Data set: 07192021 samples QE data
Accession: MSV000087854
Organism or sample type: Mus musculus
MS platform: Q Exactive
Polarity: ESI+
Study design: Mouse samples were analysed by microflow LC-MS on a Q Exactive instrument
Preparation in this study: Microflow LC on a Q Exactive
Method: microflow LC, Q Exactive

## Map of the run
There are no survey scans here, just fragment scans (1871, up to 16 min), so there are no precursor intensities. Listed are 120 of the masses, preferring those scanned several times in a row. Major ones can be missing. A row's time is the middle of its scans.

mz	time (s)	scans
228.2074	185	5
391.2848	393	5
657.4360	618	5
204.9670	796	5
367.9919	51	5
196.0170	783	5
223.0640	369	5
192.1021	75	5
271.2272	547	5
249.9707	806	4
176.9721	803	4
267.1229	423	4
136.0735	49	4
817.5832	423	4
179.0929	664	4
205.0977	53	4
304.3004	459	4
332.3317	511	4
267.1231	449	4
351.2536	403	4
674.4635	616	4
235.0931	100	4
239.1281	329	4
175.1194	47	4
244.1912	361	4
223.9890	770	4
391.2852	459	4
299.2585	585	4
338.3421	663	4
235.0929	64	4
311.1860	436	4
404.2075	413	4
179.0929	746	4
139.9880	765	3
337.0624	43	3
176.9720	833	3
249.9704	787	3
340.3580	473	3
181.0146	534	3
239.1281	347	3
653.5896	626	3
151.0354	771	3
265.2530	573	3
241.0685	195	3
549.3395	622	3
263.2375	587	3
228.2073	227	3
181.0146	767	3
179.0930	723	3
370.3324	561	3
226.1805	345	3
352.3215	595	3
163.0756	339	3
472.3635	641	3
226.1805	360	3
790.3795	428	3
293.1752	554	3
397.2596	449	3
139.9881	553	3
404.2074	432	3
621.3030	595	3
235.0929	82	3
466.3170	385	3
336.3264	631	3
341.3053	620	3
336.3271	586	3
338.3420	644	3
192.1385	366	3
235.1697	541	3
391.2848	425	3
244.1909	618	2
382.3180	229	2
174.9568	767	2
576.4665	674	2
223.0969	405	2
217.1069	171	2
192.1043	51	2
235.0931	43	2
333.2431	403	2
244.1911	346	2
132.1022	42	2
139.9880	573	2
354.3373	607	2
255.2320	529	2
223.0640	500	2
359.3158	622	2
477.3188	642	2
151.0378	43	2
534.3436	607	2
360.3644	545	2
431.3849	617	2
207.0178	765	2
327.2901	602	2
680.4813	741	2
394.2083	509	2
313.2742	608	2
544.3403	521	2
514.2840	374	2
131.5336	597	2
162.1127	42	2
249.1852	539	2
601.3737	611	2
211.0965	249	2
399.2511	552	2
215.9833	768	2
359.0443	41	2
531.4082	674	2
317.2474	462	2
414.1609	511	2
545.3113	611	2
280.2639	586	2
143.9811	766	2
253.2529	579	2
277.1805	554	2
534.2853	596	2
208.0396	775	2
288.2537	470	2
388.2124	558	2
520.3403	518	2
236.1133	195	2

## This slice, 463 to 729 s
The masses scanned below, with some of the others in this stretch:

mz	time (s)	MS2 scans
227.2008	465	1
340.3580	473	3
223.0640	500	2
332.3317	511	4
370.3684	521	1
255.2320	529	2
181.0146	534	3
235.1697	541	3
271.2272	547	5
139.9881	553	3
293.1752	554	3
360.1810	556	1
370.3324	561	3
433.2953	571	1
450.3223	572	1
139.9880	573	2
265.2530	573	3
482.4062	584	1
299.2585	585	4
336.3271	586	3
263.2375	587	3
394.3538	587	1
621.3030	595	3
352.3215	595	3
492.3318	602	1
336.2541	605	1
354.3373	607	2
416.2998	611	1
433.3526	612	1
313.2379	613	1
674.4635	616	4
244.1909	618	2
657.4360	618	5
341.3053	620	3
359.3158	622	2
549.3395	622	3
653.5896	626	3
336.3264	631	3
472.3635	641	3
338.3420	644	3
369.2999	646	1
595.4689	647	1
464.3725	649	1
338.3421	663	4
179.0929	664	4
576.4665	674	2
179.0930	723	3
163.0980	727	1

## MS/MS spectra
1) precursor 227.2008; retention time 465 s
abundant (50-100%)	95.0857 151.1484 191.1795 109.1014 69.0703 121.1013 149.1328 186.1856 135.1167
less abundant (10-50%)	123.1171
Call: Ion formula C14H27O2+; adduct and structure open. (p = 1.00).
Peak assignments:
  69.0703 C5H9+ (loss of C9H18O2)
  95.0857 C7H11+ (loss of C7H16O2)
  109.1014 C8H13+ (loss of C6H14O2)
  121.1013 C9H13+
  123.1171 C9H15+ (loss of C5H12O2)
  149.1328 C11H17+
  151.1484 C11H19+ (loss of C3H8O2)
  191.1795 C14H23+ (loss of 2 H2O)

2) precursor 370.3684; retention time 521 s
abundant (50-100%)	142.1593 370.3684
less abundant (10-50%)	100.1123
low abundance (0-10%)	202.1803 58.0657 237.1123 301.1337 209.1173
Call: Ion C23H48NO2+, likely [M+H]+ of C23H47NO2; structure open. (p = 0.99). Class: Fatty Acyls.
Structure candidates for C23H47NO2 [M+H]+, most likely first:
  CCCCCCCCCCCCOC(=O)CCN(CCCC)CCCC (in silico) (0.15)
  not listed (0.85)
Peak assignments:
  58.0657 C3H8N+
  100.1123 C6H14N+
  142.1593 C9H20N+
  202.1803 C11H24NO2+ (loss of C12H24)
  370.3684 precursor

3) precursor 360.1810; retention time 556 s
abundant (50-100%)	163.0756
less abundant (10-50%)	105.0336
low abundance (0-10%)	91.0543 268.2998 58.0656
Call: Ion formula C20H26NO5+; adduct and structure open. (p = 1.00). Class: Benzene and substituted derivatives.
Peak assignments:
  91.0543 C7H7+
  105.0336 C7H5O+
  163.0756 C10H11O2+ (loss of C10H15NO3)

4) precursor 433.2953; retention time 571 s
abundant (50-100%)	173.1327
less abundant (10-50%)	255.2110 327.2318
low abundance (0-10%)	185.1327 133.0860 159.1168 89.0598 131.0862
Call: [M+H]+ of C26H40O5; best candidate, uncertain: CC(C)c1ccc2c(c1)CCC1C(C)(C(=O)OCCOCCOCCO)CCCC21C. (p = 0.69). Class: Prenol lipids.
Structure candidates for C26H40O5 [M+H]+, most likely first:
  CC(C)c1ccc2c(c1)CCC1C(C)(C(=O)OCCOCCOCCO)CCCC21C (0.69)
  not listed (0.31)
Peak assignments:
  173.1327 C13H17+
  185.1327 C14H17+
  255.2110 C19H27+ (loss of C7H14O5)
  327.2318 C22H31O2+ (loss of C4H10O3)

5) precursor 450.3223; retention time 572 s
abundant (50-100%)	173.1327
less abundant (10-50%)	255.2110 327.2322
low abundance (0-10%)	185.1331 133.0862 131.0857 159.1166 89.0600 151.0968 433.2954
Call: Appears at about the same time as scan 4, and the two masses fit one molecule, C26H40O5, as [M+H]+ there and [M+NH4]+ here. So this ion is probably C26H44NO5+.
Peak assignments:
  173.1327 C13H17+
  185.1331 C14H17+
  255.2110 C19H27+ (loss of C7H17NO5)

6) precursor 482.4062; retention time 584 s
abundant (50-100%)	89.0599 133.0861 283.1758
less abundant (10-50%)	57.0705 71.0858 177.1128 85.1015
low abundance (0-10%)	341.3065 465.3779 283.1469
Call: Ion C25H56NO7+, likely [M+NH4]+ of C25H52O7; structure open. (p = 0.97). Class: Organooxygen compounds.
Peak assignments:
  57.0705 C4H9+
  71.0858 C5H11+
  85.1015 C6H13+
  283.1758 C12H27O7+ (loss of C13H29N)
  465.3779 C25H53O7+ (loss of NH3)

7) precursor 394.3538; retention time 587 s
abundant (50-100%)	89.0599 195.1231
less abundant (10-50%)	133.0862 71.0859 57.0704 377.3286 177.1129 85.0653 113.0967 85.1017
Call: Ion C21H48NO5+, likely [M+NH4]+ of C21H44O5; structure open. (p = 0.97). Class: Organooxygen compounds.
Peak assignments:
  57.0704 C4H9+
  71.0859 C5H11+
  85.0653 C5H9O+
  85.1017 C6H13+
  113.0967 C7H13O+
  195.1231 C8H19O5+ (loss of C13H29N)

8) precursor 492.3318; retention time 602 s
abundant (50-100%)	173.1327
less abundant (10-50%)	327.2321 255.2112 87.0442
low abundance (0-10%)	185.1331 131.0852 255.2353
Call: Ion C28H46NO6+, likely [M+NH4]+ of C28H42O6; structure open. (p = 0.97). Class: Prenol lipids.
Structure candidates for C28H42O6 [M+NH4]+, most likely first:
  CC(=O)OCCOCCOCCOC(=O)C1(C)CCCC2(C)c3ccc(C(C)C)cc3CCC12 (in silico) (0.21)
  not listed (0.79)
Peak assignments:
  87.0442 C4H7O2+
  173.1327 C13H17+
  185.1331 C14H17+
  255.2112 C19H27+
  327.2321 C22H31O2+ (loss of C6H15NO4)

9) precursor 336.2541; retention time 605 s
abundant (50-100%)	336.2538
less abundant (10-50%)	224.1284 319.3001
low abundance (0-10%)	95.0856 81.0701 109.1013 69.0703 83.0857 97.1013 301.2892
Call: Ion formula C20H34NO3+; adduct and structure open. (p = 0.99).
Peak assignments:
  69.0703 C5H9+
  81.0701 C6H9+
  83.0857 C6H11+
  95.0856 C7H11+
  97.1013 C7H13+
  109.1013 C8H13+
  224.1284 C12H18NO3+ (loss of C8H16)
  336.2538 precursor

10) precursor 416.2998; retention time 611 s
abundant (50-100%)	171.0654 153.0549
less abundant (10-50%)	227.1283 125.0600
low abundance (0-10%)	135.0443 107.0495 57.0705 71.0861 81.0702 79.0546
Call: Ion formula C22H42NO6+; adduct and structure open. (p = 0.94). Class: Carboxylic acids and derivatives.
Peak assignments:
  57.0705 C4H9+
  71.0861 C5H11+
  107.0495 C7H7O+
  125.0600 C7H9O2+
  135.0443 C8H7O2+
  153.0549 C8H9O3+
  171.0654 C8H11O4+
  227.1283 C12H19O4+ (loss of C10H23NO2)

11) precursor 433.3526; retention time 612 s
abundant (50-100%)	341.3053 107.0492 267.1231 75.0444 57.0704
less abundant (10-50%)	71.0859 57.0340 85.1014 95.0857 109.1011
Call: Ion C24H49O6+, likely [M+H]+ of C24H48O6; structure open. (p = 0.99). Class: Glycerolipids.
Structure candidates for C24H48O6 [M+H]+, most likely first:
  3-(2,3-Dihydroxypropoxy)-2-hydroxypropyl stearate, CCCCCCCCCCCCCCCCCC(=O)OCC(O)COCC(O)CO (0.47)
  CCCCCCCCCCCCCCCCCC(=O)OC(CO)COCC(O)CO (0.07)
  [2-(2,3-dihydroxypropoxy)-3-hydroxypropyl] octadecanoate, CCCCCCCCCCCCCCCCCC(=O)OCC(CO)OCC(O)CO (0.05)
  CC(C)CCCCCCCCCCCCCCC(=O)OCC(O)COCC(O)CO (0.04)
  not listed (0.37)
Peak assignments:
  57.0340 C3H5O+
  57.0704 C4H9+
  71.0859 C5H11+
  75.0444 C3H7O2+
  85.1014 C6H13+
  95.0857 C7H11+
  107.0492 C7H7O+
  109.1011 C8H13+
  341.3053 C21H41O3+ (loss of C3H8O3)

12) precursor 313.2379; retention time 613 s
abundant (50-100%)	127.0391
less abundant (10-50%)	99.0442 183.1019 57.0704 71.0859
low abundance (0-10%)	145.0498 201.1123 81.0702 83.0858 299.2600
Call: Ion C18H33O4+, likely [M+H]+ of C18H32O4; structure open. (p = 0.92). Class: Fatty Acyls.
Peak assignments:
  57.0704 C4H9+
  71.0859 C5H11+
  99.0442 C5H7O2+
  127.0391 C6H7O3+ (loss of C12H26O)
  145.0498 C6H9O4+ (loss of C12H24)
  183.1019 C10H15O3+ (loss of C8H18O)

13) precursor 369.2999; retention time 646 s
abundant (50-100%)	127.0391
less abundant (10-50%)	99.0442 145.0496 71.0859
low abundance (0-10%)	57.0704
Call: Ion C22H41O4+, likely [M+H]+ of C22H40O4; structure open. (p = 0.96). Class: Fatty Acyls.
Peak assignments:
  57.0704 C4H9+
  71.0859 C5H11+
  99.0442 C5H7O2+
  127.0391 C6H7O3+
  145.0496 C6H9O4+

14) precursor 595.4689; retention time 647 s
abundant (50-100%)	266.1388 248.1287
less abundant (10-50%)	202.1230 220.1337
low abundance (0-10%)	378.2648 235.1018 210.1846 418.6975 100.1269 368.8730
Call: Precursor ion composition C34H63N2O6+; no structure assigned.
Peak assignments:
  202.1230 C13H16NO+
  210.1846 C13H24NO+
  220.1337 C13H18NO2+
  248.1287 C14H18NO3+
  266.1388 C14H20NO4+
  378.2648 C22H36NO4+

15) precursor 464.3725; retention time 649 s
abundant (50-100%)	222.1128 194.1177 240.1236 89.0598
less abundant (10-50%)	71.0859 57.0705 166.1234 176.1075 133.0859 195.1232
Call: Ion formula C28H50NO4+; adduct and structure open. (p = 0.93). Class: Fatty Acyls.
Peak assignments:
  57.0705 C4H9+
  71.0859 C5H11+
  166.1234 C10H16NO+
  176.1075 C11H14NO+
  194.1177 C11H16NO2+
  222.1128 C12H16NO3+
  240.1236 C12H18NO4+

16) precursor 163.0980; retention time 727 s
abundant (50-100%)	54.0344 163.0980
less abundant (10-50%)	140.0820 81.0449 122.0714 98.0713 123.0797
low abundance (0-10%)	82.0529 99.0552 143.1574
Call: Ion formula C8H11N4+; adduct and structure open. (p = 1.00).
Peak assignments:
  54.0344 C3H4N+ (loss of C5H7N3)
  81.0449 C4H5N2+ (loss of C4H6N2)
  98.0713 C4H8N3+ (loss of C4H3N)
  122.0714 C6H8N3+ (loss of C2H3N)
  123.0797 C6H9N3+•
  163.0980 precursor

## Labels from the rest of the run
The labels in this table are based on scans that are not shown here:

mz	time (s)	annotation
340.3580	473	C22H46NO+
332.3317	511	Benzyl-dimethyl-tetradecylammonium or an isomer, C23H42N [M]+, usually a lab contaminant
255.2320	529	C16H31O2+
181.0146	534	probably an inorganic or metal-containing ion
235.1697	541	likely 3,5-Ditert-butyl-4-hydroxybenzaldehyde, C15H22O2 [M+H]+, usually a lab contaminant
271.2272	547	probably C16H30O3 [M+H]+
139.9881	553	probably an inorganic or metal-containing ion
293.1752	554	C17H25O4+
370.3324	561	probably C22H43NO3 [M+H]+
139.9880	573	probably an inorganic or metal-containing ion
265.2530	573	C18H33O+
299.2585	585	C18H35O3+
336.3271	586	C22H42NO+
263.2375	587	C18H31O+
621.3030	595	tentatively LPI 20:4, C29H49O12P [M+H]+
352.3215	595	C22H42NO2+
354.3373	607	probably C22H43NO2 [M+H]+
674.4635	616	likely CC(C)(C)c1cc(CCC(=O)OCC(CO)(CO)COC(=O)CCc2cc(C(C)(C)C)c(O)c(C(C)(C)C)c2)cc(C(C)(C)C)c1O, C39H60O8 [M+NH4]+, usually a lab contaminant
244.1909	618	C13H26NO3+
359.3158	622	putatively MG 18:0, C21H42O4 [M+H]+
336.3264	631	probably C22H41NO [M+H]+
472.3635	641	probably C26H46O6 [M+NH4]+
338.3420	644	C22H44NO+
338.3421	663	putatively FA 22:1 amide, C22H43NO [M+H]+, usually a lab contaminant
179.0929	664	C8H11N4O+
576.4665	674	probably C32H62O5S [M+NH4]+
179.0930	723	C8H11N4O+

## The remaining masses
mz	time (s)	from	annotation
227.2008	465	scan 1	C14H27O2+
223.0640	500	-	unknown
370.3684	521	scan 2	probably C23H47NO2 [M+H]+
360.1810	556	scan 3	C20H26NO5+
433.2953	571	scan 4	tentatively CC(C)c1ccc2c(c1)CCC1C(C)(C(=O)OCCOCCOCCO)CCCC21C, C26H40O5 [M+H]+, usually a lab contaminant
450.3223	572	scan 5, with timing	probably [M+NH4]+ of the molecule that gives 433.2953 (C26H40O5), usually a lab contaminant
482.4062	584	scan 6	probably C25H52O7 [M+NH4]+
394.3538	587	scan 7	probably C21H44O5 [M+NH4]+
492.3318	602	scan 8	probably C28H42O6 [M+NH4]+
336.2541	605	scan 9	C20H34NO3+
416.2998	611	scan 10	C22H42NO6+
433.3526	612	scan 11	probably C24H48O6 [M+H]+
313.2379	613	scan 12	probably C18H32O4 [M+H]+
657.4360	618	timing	probably [M+H]+ of the molecule that gives 674.4635 (C39H60O8), usually a lab contaminant
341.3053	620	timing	probably [M+H-H2O]+ of the molecule that gives 359.3158 (putatively MG 18:0)
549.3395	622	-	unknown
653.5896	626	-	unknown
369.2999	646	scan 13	probably C22H40O4 [M+H]+
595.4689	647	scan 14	C34H63N2O6+
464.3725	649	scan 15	C28H50NO4+
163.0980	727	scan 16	C8H11N4+

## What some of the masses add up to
- At 571 s, 2 masses probably come from one molecule, tentatively CC(C)c1ccc2c(c1)CCC1C(C)(C(=O)OCCOCCOCCO)CCCC21C (C26H40O5), usually a lab contaminant: 433.2953 [M+H]+ and 450.3223 [M+NH4]+.
- At 616 s, 2 masses probably come from one molecule, likely CC(C)(C)c1cc(CCC(=O)OCC(CO)(CO)COC(=O)CCc2cc(C(C)(C)C)c(O)c(C(C)(C)C)c2)cc(C(C)(C)C)c1O (C39H60O8), usually a lab contaminant: 674.4635 [M+NH4]+ and 657.4360 [M+H]+.
- At 622 s, 2 masses probably come from one molecule, putatively MG 18:0 (C21H42O4): 359.3158 [M+H]+ and 341.3053 [M+H-H2O]+.